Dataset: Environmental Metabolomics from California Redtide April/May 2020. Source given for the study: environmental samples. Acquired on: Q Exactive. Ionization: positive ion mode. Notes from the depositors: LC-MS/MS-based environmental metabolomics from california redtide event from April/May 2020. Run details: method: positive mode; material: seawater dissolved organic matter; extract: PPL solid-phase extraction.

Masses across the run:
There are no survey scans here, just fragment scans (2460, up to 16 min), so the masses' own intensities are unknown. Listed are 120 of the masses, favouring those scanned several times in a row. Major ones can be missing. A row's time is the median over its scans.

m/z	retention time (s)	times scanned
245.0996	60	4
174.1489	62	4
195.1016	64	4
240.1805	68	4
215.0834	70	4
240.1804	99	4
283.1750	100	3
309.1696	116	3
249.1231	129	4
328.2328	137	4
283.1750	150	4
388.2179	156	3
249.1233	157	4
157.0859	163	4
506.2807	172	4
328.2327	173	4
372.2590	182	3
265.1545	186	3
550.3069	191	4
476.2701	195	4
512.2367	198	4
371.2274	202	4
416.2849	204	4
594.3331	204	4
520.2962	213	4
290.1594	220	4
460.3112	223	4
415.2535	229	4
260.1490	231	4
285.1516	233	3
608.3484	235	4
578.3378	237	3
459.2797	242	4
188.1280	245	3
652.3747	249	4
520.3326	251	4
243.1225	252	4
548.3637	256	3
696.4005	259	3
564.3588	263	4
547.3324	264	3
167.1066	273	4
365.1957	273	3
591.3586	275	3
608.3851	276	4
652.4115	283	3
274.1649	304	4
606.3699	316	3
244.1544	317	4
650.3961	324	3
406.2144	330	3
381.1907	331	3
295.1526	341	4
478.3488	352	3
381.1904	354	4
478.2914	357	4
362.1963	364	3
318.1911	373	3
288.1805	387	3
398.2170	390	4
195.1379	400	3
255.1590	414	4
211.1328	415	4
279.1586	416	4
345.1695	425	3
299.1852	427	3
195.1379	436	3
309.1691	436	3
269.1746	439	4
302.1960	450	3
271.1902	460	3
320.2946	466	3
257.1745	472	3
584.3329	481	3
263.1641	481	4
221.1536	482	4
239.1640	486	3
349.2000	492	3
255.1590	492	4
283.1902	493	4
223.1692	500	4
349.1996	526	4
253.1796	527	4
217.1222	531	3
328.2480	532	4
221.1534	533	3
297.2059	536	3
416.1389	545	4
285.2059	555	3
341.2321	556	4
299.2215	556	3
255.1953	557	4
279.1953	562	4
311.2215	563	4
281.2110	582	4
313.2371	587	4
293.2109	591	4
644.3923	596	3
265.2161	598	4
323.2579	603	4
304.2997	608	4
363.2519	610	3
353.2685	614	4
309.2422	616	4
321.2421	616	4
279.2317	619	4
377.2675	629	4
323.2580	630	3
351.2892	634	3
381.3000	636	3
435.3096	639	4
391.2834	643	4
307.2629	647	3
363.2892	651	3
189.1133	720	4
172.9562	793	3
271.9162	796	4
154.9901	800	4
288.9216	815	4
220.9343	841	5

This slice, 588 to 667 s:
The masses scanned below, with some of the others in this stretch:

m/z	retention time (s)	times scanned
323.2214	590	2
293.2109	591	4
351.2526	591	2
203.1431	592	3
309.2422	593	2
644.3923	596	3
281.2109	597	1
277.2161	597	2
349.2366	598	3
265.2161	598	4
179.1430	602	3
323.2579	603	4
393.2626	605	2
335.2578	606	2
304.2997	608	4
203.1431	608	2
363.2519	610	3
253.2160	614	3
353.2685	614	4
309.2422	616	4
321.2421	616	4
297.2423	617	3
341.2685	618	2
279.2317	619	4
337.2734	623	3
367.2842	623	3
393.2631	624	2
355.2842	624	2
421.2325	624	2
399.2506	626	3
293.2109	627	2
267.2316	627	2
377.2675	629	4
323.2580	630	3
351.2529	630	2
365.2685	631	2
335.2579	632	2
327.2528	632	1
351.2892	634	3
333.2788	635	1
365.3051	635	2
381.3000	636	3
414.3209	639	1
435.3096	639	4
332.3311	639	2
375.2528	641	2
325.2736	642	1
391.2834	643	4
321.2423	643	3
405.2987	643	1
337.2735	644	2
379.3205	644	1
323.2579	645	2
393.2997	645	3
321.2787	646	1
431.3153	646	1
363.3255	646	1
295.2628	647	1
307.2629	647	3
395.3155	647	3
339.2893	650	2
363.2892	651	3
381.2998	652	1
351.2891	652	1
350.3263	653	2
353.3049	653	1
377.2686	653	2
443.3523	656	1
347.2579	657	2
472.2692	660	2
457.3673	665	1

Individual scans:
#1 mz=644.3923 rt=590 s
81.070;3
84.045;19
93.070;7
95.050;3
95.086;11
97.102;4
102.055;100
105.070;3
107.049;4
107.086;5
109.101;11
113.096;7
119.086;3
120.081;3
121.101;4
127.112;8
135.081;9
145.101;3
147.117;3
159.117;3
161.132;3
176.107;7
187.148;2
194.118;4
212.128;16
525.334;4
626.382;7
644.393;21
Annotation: Best formula C33H58NO9P as [M+H]+; not identified further.
Peaks: 644.393 precursor | 626.382 C33H57NO8P+ (H2O lost) | 212.128 C11H18NO3+ | 176.107 C11H14NO+ | 127.112 C8H15O+ | 113.096 C7H13O+ | 109.101 C8H13+ | 107.086 C8H11+ | 102.055 C4H8NO2+ | 95.086 C7H11+ | 93.070 C7H9+ | 84.045 C4H6NO+

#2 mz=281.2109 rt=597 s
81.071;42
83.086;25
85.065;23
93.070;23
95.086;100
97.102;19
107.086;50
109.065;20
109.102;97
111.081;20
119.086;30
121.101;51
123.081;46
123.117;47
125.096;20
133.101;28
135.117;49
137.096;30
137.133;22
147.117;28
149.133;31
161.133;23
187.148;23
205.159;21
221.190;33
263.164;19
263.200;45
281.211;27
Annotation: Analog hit: 5-hydroxyculmorin | CC1(C)C(O)CCC2(C)C3C(O)CC2(C)C(O)C31 | [M+H-H2O]+ | delta +44.0262 | +C2H4O. (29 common, 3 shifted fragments) Ion formula C17H29O3+. The scaffold is a hypothesis.
Peaks: 281.211 precursor | 221.190 C15H25O+ (C2H4O2 lost) | 205.159 C14H21O+ (C3H8O2 lost) | 161.133 C12H17+ | 149.133 C11H17+ | 147.117 C11H15+ | 137.133 C10H17+ | 125.096 C8H13O+ | 123.117 C9H15+ | 119.086 C9H11+ | 111.081 C7H11O+ | 109.102 C8H13+ | 109.065 C7H9O+ | 107.086 C8H11+ | 97.102 C7H13+ | 95.086 C7H11+ | 93.070 C7H9+ | 85.065 C5H9O+ | 83.086 C6H11+ | 81.071 C6H9+

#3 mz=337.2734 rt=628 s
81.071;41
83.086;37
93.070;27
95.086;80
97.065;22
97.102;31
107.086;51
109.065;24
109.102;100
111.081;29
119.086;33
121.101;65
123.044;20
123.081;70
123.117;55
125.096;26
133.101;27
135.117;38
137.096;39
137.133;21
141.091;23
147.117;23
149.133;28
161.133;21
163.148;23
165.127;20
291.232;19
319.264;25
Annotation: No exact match. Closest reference: MG 16:1 ([M+H-H2O]+ 311.2581), shifted by +26.0157 (+C2H2). (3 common, 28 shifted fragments) Ion formula C21H37O3+. The scaffold is a hypothesis.
Peaks: 165.127 C11H17O+ | 163.148 C12H19+ | 161.133 C12H17+ | 149.133 C11H17+ | 147.117 C11H15+ | 137.133 C10H17+ | 125.096 C8H13O+ | 123.117 C9H15+ | 119.086 C9H11+ | 111.081 C7H11O+ | 109.102 C8H13+ | 109.065 C7H9O+ | 107.086 C8H11+ | 97.102 C7H13+ | 97.065 C6H9O+ | 95.086 C7H11+ | 93.070 C7H9+ | 83.086 C6H11+ | 81.071 C6H9+

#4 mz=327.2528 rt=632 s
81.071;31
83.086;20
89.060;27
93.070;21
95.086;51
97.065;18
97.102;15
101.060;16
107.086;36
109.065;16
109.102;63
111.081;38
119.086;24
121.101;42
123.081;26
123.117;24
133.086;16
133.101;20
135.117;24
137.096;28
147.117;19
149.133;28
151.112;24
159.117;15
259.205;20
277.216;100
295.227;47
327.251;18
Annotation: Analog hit: FA 18:1;O methyl ester | [M+H-H2O]+ | delta +31.9898 | +O2. 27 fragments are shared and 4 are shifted. That gives C19H35O4+. The scaffold is a hypothesis.
Peaks: 327.251 precursor | 295.227 C18H31O3+ (CH4O lost) | 277.216 C18H29O2+ | 151.112 C10H15O+ | 149.133 C11H17+ | 147.117 C11H15+ | 123.117 C9H15+ | 119.086 C9H11+ | 111.081 C7H11O+ | 109.102 C8H13+ | 107.086 C8H11+ | 101.060 C5H9O2+ | 97.102 C7H13+ | 97.065 C6H9O+ | 95.086 C7H11+ | 93.070 C7H9+ | 83.086 C6H11+ | 81.071 C6H9+

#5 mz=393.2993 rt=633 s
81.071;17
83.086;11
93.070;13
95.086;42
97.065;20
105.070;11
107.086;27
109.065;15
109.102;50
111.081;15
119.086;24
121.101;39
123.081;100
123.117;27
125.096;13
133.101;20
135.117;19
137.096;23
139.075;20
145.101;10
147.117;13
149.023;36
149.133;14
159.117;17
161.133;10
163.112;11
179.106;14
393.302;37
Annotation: Ion formula C24H41O4+; adduct and structure open. Estimated probability 0.99.
Peaks: 393.302 precursor | 179.106 C11H15O2+ | 163.112 C11H15O+ | 161.133 C12H17+ | 159.117 C12H15+ | 149.133 C11H17+ | 149.023 C8H5O3+ | 147.117 C11H15+ | 139.075 C8H11O2+ | 125.096 C8H13O+ | 123.117 C9H15+ | 119.086 C9H11+ | 111.081 C7H11O+ | 109.102 C8H13+ | 109.065 C7H9O+ | 107.086 C8H11+ | 105.070 C8H9+ | 97.065 C6H9O+ | 95.086 C7H11+ | 93.070 C7H9+ | 83.086 C6H11+ | 81.071 C6H9+

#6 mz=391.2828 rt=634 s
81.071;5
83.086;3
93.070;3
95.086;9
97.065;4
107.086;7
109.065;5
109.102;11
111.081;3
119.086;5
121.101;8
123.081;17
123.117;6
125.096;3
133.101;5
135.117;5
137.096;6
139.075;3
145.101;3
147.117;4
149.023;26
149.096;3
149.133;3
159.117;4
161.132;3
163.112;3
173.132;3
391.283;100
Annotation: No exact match. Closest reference: 5-(1,2,4a,5-tetramethyl-7-oxo-3,4,8,8a-tetrahydro-2H-naphthalen-1-yl)-3-methylpentanoic acid, CC1=CC(=O)CC2C1(C)CCC(C)C2(C)CCC(C)CC(=O)O ([M+H]+ 321.2424), shifted by +70.0419 (+C4H6O). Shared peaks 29, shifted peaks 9. Likely C24H38O4, observed as [M+H]+. The scaffold is a hypothesis.
Peaks: 391.283 precursor | 173.132 C13H17+ | 163.112 C11H15O+ | 161.132 C12H17+ | 159.117 C12H15+ | 149.133 C11H17+ | 147.117 C11H15+ | 139.075 C8H11O2+ | 125.096 C8H13O+ | 123.117 C9H15+ | 119.086 C9H11+ | 111.081 C7H11O+ | 109.102 C8H13+ | 109.065 C7H9O+ | 107.086 C8H11+ | 97.065 C6H9O+ | 95.086 C7H11+ | 93.070 C7H9+ | 83.086 C6H11+ | 81.071 C6H9+

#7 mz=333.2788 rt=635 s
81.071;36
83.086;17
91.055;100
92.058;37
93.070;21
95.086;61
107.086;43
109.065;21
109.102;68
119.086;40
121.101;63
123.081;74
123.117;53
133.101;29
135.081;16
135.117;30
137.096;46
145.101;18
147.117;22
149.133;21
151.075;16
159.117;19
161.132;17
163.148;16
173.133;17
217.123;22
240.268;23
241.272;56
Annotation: Ion formula C22H37O2+; adduct and structure open. Estimated probability 1.00.
Peaks: 173.133 C13H17+ | 163.148 C12H19+ | 161.132 C12H17+ | 159.117 C12H15+ | 151.075 C9H11O2+ | 149.133 C11H17+ | 147.117 C11H15+ | 123.117 C9H15+ | 119.086 C9H11+ | 109.102 C8H13+ | 109.065 C7H9O+ | 107.086 C8H11+ | 95.086 C7H11+ | 93.070 C7H9+ | 91.055 C7H7+ | 83.086 C6H11+ | 81.071 C6H9+

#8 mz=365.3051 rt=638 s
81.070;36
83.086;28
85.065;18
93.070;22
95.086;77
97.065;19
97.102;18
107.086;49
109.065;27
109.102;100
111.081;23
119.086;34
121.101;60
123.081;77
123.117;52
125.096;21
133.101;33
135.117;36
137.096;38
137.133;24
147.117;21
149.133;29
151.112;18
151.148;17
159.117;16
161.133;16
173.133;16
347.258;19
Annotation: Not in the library, but it fragments like FA 20:3 offset by +58.0419 = +C3H6O. 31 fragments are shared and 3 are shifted. So [M+H]+ of C23H40O3. Treat the relationship as a lead only.
Peaks: 173.133 C13H17+ | 161.133 C12H17+ | 159.117 C12H15+ | 151.148 C11H19+ | 151.112 C10H15O+ | 149.133 C11H17+ | 147.117 C11H15+ | 137.133 C10H17+ | 123.117 C9H15+ | 119.086 C9H11+ | 111.081 C7H11O+ | 109.102 C8H13+ | 107.086 C8H11+ | 97.102 C7H13+ | 97.065 C6H9O+ | 95.086 C7H11+ | 93.070 C7H9+ | 85.065 C5H9O+ | 83.086 C6H11+ | 81.070 C6H9+

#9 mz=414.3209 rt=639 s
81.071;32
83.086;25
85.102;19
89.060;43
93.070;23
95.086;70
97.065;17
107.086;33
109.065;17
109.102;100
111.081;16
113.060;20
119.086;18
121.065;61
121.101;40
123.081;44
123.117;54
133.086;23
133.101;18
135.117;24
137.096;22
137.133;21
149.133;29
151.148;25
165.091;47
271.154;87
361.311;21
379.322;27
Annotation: Ion C23H44NO5+, likely [M+NH4]+ of C23H40O5; structure open. Estimated probability 0.95.
Peaks: 271.154 C14H23O5+ | 165.091 C10H13O2+ | 151.148 C11H19+ | 149.133 C11H17+ | 137.133 C10H17+ | 123.117 C9H15+ | 121.065 C8H9O+ | 119.086 C9H11+ | 113.060 C6H9O2+ | 111.081 C7H11O+ | 109.102 C8H13+ | 109.065 C7H9O+ | 107.086 C8H11+ | 97.065 C6H9O+ | 95.086 C7H11+ | 93.070 C7H9+ | 85.102 C6H13+ | 83.086 C6H11+ | 81.071 C6H9+

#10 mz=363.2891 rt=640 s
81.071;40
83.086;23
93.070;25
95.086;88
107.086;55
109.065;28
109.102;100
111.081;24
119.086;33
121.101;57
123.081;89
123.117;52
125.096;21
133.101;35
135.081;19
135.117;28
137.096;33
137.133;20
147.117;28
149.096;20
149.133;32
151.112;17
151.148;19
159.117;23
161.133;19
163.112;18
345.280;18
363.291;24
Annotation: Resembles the [M+H]+ spectrum of FA 20:3 (m/z 307.2632); the precursor differs by +C3H4O. 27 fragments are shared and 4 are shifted. That gives C23H38O3 ([M+H]+). The formula is firmer than the structure.
Peaks: 363.291 precursor | 163.112 C11H15O+ | 161.133 C12H17+ | 159.117 C12H15+ | 151.112 C10H15O+ | 149.133 C11H17+ | 147.117 C11H15+ | 137.133 C10H17+ | 125.096 C8H13O+ | 123.117 C9H15+ | 119.086 C9H11+ | 111.081 C7H11O+ | 109.102 C8H13+ | 109.065 C7H9O+ | 107.086 C8H11+ | 95.086 C7H11+ | 93.070 C7H9+ | 83.086 C6H11+ | 81.071 C6H9+

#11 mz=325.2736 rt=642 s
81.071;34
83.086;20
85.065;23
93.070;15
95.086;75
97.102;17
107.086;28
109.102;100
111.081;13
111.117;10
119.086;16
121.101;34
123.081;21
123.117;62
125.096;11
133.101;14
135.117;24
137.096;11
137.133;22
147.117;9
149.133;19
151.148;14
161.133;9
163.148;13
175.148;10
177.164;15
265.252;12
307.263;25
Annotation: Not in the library, but it fragments like FA 20:2 offset by +15.9949 = +O. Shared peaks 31, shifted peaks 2. Likely C20H36O3, observed as [M+H]+. Most simply an extra oxygen (hydroxylated or oxidized form), position undetermined. The scaffold is a hypothesis.
Peaks: 177.164 C13H21+ | 175.148 C13H19+ | 163.148 C12H19+ | 161.133 C12H17+ | 151.148 C11H19+ | 149.133 C11H17+ | 147.117 C11H15+ | 137.133 C10H17+ | 125.096 C8H13O+ | 123.117 C9H15+ | 119.086 C9H11+ | 111.117 C8H15+ | 111.081 C7H11O+ | 109.102 C8H13+ | 107.086 C8H11+ | 97.102 C7H13+ | 95.086 C7H11+ | 93.070 C7H9+ | 85.065 C5H9O+ | 83.086 C6H11+ | 81.071 C6H9+

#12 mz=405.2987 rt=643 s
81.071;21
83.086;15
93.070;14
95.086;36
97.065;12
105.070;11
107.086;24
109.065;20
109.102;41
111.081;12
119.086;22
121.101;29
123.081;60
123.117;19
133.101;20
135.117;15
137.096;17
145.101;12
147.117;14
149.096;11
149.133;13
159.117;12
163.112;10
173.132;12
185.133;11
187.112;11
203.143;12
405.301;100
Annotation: Ion formula C23H42NaO4+; adduct and structure open. This ion alone may not settle the call. Estimated probability 0.93.
Peaks: 405.301 precursor | 203.143 C14H19O+ | 187.112 C13H15O+ | 185.133 C14H17+ | 173.132 C13H17+ | 163.112 C11H15O+ | 159.117 C12H15+ | 149.133 C11H17+ | 147.117 C11H15+ | 123.117 C9H15+ | 119.086 C9H11+ | 111.081 C7H11O+ | 109.102 C8H13+ | 109.065 C7H9O+ | 107.086 C8H11+ | 105.070 C8H9+ | 97.065 C6H9O+ | 95.086 C7H11+ | 93.070 C7H9+ | 83.086 C6H11+ | 81.071 C6H9+

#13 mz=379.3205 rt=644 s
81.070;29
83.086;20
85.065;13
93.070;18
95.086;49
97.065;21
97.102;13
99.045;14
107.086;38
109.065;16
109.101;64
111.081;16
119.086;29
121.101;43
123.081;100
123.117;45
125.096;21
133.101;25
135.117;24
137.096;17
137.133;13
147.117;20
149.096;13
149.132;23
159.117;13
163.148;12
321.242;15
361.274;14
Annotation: Ion formula C24H43O3+; adduct and structure open. Estimated probability 0.95.
Peaks: 321.242 C20H33O3+ (C4H10 lost) | 163.148 C12H19+ | 159.117 C12H15+ | 149.132 C11H17+ | 147.117 C11H15+ | 137.133 C10H17+ | 125.096 C8H13O+ | 123.117 C9H15+ | 119.086 C9H11+ | 111.081 C7H11O+ | 109.101 C8H13+ | 109.065 C7H9O+ | 107.086 C8H11+ | 99.045 C5H7O2+ | 97.102 C7H13+ | 97.065 C6H9O+ | 95.086 C7H11+ | 93.070 C7H9+ | 85.065 C5H9O+ | 83.086 C6H11+ | 81.070 C6H9+

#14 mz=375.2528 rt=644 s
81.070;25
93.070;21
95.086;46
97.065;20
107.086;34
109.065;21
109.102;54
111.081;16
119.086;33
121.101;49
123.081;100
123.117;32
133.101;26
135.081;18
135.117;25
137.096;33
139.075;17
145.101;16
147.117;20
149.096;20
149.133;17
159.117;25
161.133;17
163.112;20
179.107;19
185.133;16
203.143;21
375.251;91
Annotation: Level 3: related to the [M+H]+ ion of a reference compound, CC(C(=O)O)C1CCC2(C)C3C(=O)C=C4C(CCC(=O)C4(C)C)C3(C)CCC12C, with -C2H2 (-26.0157 Da). (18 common, 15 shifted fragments) Likely C23H34O4, observed as [M+H]+. The formula is firmer than the structure.
Peaks: 375.251 precursor | 203.143 C14H19O+ | 179.107 C11H15O2+ | 163.112 C11H15O+ | 161.133 C12H17+ | 159.117 C12H15+ | 149.133 C11H17+ | 147.117 C11H15+ | 123.117 C9H15+ | 119.086 C9H11+ | 111.081 C7H11O+ | 109.102 C8H13+ | 109.065 C7H9O+ | 107.086 C8H11+ | 97.065 C6H9O+ | 95.086 C7H11+ | 93.070 C7H9+ | 81.070 C6H9+

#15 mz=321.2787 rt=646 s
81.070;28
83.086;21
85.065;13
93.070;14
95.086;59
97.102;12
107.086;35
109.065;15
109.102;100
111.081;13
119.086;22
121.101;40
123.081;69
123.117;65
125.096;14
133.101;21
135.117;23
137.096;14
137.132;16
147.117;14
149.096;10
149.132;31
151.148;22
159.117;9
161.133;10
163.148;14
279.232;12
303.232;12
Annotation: Ion formula C21H37O2+; adduct and structure open. Estimated probability 0.99.
Peaks: 279.232 C18H31O2+ (C3H6 lost) | 163.148 C12H19+ | 161.133 C12H17+ | 159.117 C12H15+ | 151.148 C11H19+ | 149.132 C11H17+ | 147.117 C11H15+ | 137.132 C10H17+ | 125.096 C8H13O+ | 123.117 C9H15+ | 119.086 C9H11+ | 111.081 C7H11O+ | 109.102 C8H13+ | 109.065 C7H9O+ | 107.086 C8H11+ | 97.102 C7H13+ | 95.086 C7H11+ | 93.070 C7H9+ | 85.065 C5H9O+ | 83.086 C6H11+ | 81.070 C6H9+

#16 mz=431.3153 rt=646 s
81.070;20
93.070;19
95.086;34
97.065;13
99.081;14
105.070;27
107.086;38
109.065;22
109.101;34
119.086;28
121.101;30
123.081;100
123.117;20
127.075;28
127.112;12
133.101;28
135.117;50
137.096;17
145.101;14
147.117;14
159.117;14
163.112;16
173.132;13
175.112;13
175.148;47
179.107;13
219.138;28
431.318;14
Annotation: Ion formula C27H43O4+; adduct and structure open. Estimated probability 1.00.
Peaks: 431.318 precursor | 219.138 C14H19O2+ | 179.107 C11H15O2+ | 175.148 C13H19+ | 175.112 C12H15O+ | 173.132 C13H17+ | 163.112 C11H15O+ | 159.117 C12H15+ | 147.117 C11H15+ | 127.112 C8H15O+ | 127.075 C7H11O2+ | 123.117 C9H15+ | 119.086 C9H11+ | 109.101 C8H13+ | 109.065 C7H9O+ | 107.086 C8H11+ | 105.070 C8H9+ | 99.081 C6H11O+ | 97.065 C6H9O+ | 95.086 C7H11+ | 93.070 C7H9+ | 81.070 C6H9+

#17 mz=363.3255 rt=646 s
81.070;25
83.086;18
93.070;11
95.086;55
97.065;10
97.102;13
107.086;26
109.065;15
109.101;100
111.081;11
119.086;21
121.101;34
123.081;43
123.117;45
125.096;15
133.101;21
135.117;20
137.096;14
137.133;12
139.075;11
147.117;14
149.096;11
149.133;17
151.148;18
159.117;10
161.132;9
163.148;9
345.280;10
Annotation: Ion C24H43O2+, likely [M+H]+ of C24H42O2; structure open. Estimated probability 0.76.
Peaks: 163.148 C12H19+ | 161.132 C12H17+ | 159.117 C12H15+ | 151.148 C11H19+ | 149.133 C11H17+ | 147.117 C11H15+ | 139.075 C8H11O2+ | 137.133 C10H17+ | 125.096 C8H13O+ | 123.117 C9H15+ | 119.086 C9H11+ | 111.081 C7H11O+ | 109.101 C8H13+ | 109.065 C7H9O+ | 107.086 C8H11+ | 97.102 C7H13+ | 97.065 C6H9O+ | 95.086 C7H11+ | 93.070 C7H9+ | 83.086 C6H11+ | 81.070 C6H9+

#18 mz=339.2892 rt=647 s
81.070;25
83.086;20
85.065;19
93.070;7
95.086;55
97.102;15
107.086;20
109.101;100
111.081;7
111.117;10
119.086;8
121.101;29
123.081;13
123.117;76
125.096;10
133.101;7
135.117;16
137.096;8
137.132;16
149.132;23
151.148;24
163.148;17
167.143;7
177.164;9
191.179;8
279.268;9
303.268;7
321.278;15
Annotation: Ion formula C21H39O3+; adduct and structure open. Estimated probability 0.99.
Peaks: 191.179 C14H23+ | 177.164 C13H21+ | 167.143 C11H19O+ | 163.148 C12H19+ | 151.148 C11H19+ | 149.132 C11H17+ | 137.132 C10H17+ | 125.096 C8H13O+ | 123.117 C9H15+ | 119.086 C9H11+ | 111.117 C8H15+ | 111.081 C7H11O+ | 109.101 C8H13+ | 107.086 C8H11+ | 97.102 C7H13+ | 95.086 C7H11+ | 93.070 C7H9+ | 85.065 C5H9O+ | 83.086 C6H11+ | 81.070 C6H9+

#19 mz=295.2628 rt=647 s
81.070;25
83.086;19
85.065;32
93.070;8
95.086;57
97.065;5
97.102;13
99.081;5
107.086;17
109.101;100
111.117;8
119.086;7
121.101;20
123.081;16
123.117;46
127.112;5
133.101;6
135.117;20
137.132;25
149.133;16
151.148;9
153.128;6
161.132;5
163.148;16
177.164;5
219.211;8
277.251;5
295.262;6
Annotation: Ion C19H35O2+, likely [M+H]+ of C19H34O2; structure open. Estimated probability 0.75.
Peaks: 295.262 precursor | 219.211 C16H27+ (C3H8O2 lost) | 177.164 C13H21+ | 163.148 C12H19+ | 161.132 C12H17+ | 153.128 C10H17O+ | 151.148 C11H19+ | 149.133 C11H17+ | 137.132 C10H17+ | 127.112 C8H15O+ | 123.117 C9H15+ | 119.086 C9H11+ | 111.117 C8H15+ | 109.101 C8H13+ | 107.086 C8H11+ | 99.081 C6H11O+ | 97.102 C7H13+ | 97.065 C6H9O+ | 95.086 C7H11+ | 93.070 C7H9+ | 85.065 C5H9O+ | 83.086 C6H11+ | 81.070 C6H9+

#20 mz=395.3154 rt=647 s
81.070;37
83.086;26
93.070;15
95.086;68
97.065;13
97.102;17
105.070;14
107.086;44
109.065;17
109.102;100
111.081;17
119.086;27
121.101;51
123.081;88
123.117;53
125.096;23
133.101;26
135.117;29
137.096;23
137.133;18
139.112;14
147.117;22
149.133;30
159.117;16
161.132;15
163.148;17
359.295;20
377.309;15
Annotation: Ion formula C24H43O4+; adduct and structure open. Estimated probability 0.98.
Peaks: 359.295 C24H39O2+ (2 H2O lost) | 163.148 C12H19+ | 161.132 C12H17+ | 159.117 C12H15+ | 149.133 C11H17+ | 147.117 C11H15+ | 139.112 C9H15O+ | 137.133 C10H17+ | 125.096 C8H13O+ | 123.117 C9H15+ | 119.086 C9H11+ | 111.081 C7H11O+ | 109.102 C8H13+ | 109.065 C7H9O+ | 107.086 C8H11+ | 105.070 C8H9+ | 97.102 C7H13+ | 97.065 C6H9O+ | 95.086 C7H11+ | 93.070 C7H9+ | 83.086 C6H11+ | 81.070 C6H9+

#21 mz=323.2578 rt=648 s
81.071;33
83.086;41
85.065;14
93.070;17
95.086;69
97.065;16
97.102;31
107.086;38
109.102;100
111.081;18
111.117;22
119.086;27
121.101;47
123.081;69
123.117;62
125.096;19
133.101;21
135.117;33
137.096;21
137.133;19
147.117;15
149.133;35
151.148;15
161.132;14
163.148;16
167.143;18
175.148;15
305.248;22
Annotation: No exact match. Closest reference: FA 18:2 ([M+H]+ 281.2475), shifted by +42.0106 (+C2H2O). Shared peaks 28, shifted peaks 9. Ion C20H35O3+, neutral C20H34O3. The link is tentative.
Peaks: 305.248 C20H33O2+ (H2O lost) | 175.148 C13H19+ | 167.143 C11H19O+ | 163.148 C12H19+ | 161.132 C12H17+ | 151.148 C11H19+ | 149.133 C11H17+ | 147.117 C11H15+ | 137.133 C10H17+ | 125.096 C8H13O+ | 123.117 C9H15+ | 119.086 C9H11+ | 111.117 C8H15+ | 111.081 C7H11O+ | 109.102 C8H13+ | 107.086 C8H11+ | 97.102 C7H13+ | 97.065 C6H9O+ | 95.086 C7H11+ | 93.070 C7H9+ | 83.086 C6H11+ | 81.071 C6H9+

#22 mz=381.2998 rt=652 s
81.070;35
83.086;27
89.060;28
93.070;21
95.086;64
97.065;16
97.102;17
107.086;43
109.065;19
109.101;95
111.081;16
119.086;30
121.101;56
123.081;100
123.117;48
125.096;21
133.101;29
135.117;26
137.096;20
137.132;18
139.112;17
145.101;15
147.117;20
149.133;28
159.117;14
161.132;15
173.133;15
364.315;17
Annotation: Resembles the [M+H]+ spectrum of Methyl Deoxycholate (COC(=O)CCC(C)C1CCC2C3CCC4CC(O)CCC4(C)C3CC(O)C12C, m/z 407.3156); the precursor differs by -C2H2. 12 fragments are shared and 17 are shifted. Formula C23H40O4, [M+H]+. The formula is firmer than the structure.
Peaks: 173.133 C13H17+ | 161.132 C12H17+ | 159.117 C12H15+ | 149.133 C11H17+ | 147.117 C11H15+ | 137.132 C10H17+ | 123.117 C9H15+ | 119.086 C9H11+ | 109.101 C8H13+ | 107.086 C8H11+ | 97.102 C7H13+ | 95.086 C7H11+ | 93.070 C7H9+ | 83.086 C6H11+ | 81.070 C6H9+

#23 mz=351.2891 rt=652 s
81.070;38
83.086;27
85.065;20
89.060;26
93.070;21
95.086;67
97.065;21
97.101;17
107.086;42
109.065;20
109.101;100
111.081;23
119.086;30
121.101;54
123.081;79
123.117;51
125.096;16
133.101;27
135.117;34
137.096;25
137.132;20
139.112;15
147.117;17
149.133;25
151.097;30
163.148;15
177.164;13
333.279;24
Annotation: Ion formula C22H39O3+; adduct and structure open. Estimated probability 0.98.
Peaks: 333.279 C22H37O2+ (H2O lost) | 177.164 C13H21+ | 163.148 C12H19+ | 149.133 C11H17+ | 147.117 C11H15+ | 139.112 C9H15O+ | 137.132 C10H17+ | 125.096 C8H13O+ | 123.117 C9H15+ | 119.086 C9H11+ | 111.081 C7H11O+ | 109.101 C8H13+ | 109.065 C7H9O+ | 107.086 C8H11+ | 97.101 C7H13+ | 97.065 C6H9O+ | 95.086 C7H11+ | 93.070 C7H9+ | 85.065 C5H9O+ | 83.086 C6H11+ | 81.070 C6H9+

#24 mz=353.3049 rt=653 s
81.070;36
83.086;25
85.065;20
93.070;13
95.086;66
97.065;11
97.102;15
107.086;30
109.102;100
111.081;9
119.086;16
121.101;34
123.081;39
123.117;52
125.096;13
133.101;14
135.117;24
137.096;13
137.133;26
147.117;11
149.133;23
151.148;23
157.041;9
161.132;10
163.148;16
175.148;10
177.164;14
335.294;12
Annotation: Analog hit: FA 20:2 | [M+H]+ | delta +44.0262 | +C2H4O. 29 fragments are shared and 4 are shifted. That gives C22H40O3 ([M+H]+). The scaffold is a hypothesis.
Peaks: 335.294 C22H39O2+ (H2O lost) | 177.164 C13H21+ | 175.148 C13H19+ | 163.148 C12H19+ | 161.132 C12H17+ | 151.148 C11H19+ | 149.133 C11H17+ | 147.117 C11H15+ | 137.133 C10H17+ | 125.096 C8H13O+ | 123.117 C9H15+ | 119.086 C9H11+ | 111.081 C7H11O+ | 109.102 C8H13+ | 107.086 C8H11+ | 97.102 C7H13+ | 97.065 C6H9O+ | 95.086 C7H11+ | 93.070 C7H9+ | 85.065 C5H9O+ | 83.086 C6H11+ | 81.070 C6H9+

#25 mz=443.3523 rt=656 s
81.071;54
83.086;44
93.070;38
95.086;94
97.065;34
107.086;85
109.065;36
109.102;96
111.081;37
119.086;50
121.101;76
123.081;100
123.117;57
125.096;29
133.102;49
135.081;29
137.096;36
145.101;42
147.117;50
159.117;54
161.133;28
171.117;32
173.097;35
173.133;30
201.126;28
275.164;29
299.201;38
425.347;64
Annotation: Ion formula C29H47O3+; adduct and structure open. Estimated probability 1.00.
Peaks: 299.201 C20H27O2+ | 275.164 C17H23O3+ | 173.133 C13H17+ | 173.097 C12H13O+ | 171.117 C13H15+ | 161.133 C12H17+ | 159.117 C12H15+ | 147.117 C11H15+ | 125.096 C8H13O+ | 123.117 C9H15+ | 119.086 C9H11+ | 111.081 C7H11O+ | 109.102 C8H13+ | 109.065 C7H9O+ | 107.086 C8H11+ | 97.065 C6H9O+ | 95.086 C7H11+ | 93.070 C7H9+ | 83.086 C6H11+ | 81.071 C6H9+

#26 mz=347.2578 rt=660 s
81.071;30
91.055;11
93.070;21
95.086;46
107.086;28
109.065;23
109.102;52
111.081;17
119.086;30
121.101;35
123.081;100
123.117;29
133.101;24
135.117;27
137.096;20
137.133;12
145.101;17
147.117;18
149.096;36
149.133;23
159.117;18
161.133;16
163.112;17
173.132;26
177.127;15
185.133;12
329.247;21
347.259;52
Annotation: Ion formula C22H35O3+; adduct and structure open. Estimated probability 1.00.
Peaks: 347.259 precursor | 185.133 C14H17+ | 177.127 C12H17O+ | 173.132 C13H17+ | 163.112 C11H15O+ | 161.133 C12H17+ | 159.117 C12H15+ | 149.133 C11H17+ | 147.117 C11H15+ | 137.133 C10H17+ | 123.117 C9H15+ | 119.086 C9H11+ | 111.081 C7H11O+ | 109.102 C8H13+ | 109.065 C7H9O+ | 107.086 C8H11+ | 95.086 C7H11+ | 93.070 C7H9+ | 91.055 C7H7+ | 81.071 C6H9+

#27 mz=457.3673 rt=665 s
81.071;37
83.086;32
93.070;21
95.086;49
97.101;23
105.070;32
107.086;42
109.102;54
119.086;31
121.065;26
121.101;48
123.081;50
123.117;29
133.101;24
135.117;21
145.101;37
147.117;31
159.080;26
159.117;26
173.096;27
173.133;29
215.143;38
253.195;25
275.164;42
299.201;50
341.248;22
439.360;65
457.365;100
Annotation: Small ions: 173.133 C13H17+, 159.117 C12H15+, 147.117 C11H15+, 123.117 C9H15+, 121.065 C8H9O+, 119.086 C9H11+, 109.102 C8H13+, 107.086 C8H11+, 105.070 C8H9+, 97.101 C7H13+, 95.086 C7H11+, 93.070 C7H9+, 83.086 C6H11+, 81.071 C6H9+.

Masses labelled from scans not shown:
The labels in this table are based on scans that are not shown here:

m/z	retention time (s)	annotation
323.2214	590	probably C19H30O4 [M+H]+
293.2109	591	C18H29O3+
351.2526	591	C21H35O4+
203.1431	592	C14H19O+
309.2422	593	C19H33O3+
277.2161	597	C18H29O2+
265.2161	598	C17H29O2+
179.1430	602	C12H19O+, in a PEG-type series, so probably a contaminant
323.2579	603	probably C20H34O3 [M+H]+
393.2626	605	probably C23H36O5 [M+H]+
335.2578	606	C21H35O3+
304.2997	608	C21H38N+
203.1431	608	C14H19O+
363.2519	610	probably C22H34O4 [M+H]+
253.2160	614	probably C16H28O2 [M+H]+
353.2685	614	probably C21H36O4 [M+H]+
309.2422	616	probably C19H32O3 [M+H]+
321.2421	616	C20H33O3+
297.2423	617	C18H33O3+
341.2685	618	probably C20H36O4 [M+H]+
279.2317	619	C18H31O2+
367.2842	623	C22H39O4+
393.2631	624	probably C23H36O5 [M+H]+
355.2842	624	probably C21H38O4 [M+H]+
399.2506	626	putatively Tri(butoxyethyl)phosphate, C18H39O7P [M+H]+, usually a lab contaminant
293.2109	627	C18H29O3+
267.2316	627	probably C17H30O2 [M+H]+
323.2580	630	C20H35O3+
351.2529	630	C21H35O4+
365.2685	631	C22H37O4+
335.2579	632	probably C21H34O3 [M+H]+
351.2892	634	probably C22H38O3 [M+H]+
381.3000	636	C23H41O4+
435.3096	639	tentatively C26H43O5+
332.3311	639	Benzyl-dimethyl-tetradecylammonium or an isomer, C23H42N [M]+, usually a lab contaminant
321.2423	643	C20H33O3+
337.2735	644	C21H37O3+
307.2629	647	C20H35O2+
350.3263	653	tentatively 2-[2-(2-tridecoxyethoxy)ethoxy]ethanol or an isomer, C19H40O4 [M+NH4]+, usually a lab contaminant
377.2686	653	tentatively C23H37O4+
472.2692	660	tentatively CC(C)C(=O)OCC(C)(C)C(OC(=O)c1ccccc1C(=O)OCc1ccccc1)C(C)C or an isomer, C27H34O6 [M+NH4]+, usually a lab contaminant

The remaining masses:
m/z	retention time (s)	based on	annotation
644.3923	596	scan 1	probably C33H58NO9P [M+H]+
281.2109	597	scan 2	C17H29O3+
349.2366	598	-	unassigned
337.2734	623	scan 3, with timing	probably [M+H-H2O]+ of the molecule that gives 355.2842 (C21H38O4)
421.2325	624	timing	probably [M+Na]+ of the molecule that gives 399.2506 (putatively Tri(butoxyethyl)phosphate), usually a lab contaminant
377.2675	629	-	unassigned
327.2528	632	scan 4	C19H35O4+
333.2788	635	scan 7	C22H37O2+
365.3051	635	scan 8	probably C23H40O3 [M+H]+
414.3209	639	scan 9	probably C23H40O5 [M+NH4]+
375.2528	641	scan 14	probably C23H34O4 [M+H]+
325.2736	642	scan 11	probably C20H36O3 [M+H]+
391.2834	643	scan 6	probably C24H38O4 [M+H]+
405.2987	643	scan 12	probably C23H42NaO4+
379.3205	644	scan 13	C24H43O3+
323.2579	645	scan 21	probably C20H34O3 [M+H]+
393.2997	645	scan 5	C24H41O4+
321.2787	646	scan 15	C21H37O2+
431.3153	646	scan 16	C27H43O4+
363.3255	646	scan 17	probably C24H42O2 [M+H]+
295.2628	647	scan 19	probably C19H34O2 [M+H]+
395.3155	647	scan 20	C24H43O4+
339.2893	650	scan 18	C21H39O3+
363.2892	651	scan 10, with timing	probably [M+H-H2O]+ of the molecule that gives 381.2998 (C23H40O4)
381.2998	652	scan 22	probably C23H40O4 [M+H]+
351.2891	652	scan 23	C22H39O3+
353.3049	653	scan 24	probably C22H40O3 [M+H]+
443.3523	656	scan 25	C29H47O3+
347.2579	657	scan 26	C22H35O3+
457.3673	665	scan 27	unassigned

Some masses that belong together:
- At 624 s, 2 masses probably come from one molecule, C21H38O4: 355.2842 [M+H]+ and 337.2734 [M+H-H2O]+.
- At 626 s, 2 masses probably come from one molecule, putatively Tri(butoxyethyl)phosphate (C18H39O7P), usually a lab contaminant: 399.2506 [M+H]+ and 421.2325 [M+Na]+.
- At 652 s, 2 masses probably come from one molecule, C23H40O4: 381.2998 [M+H]+ and 363.2892 [M+H-H2O]+.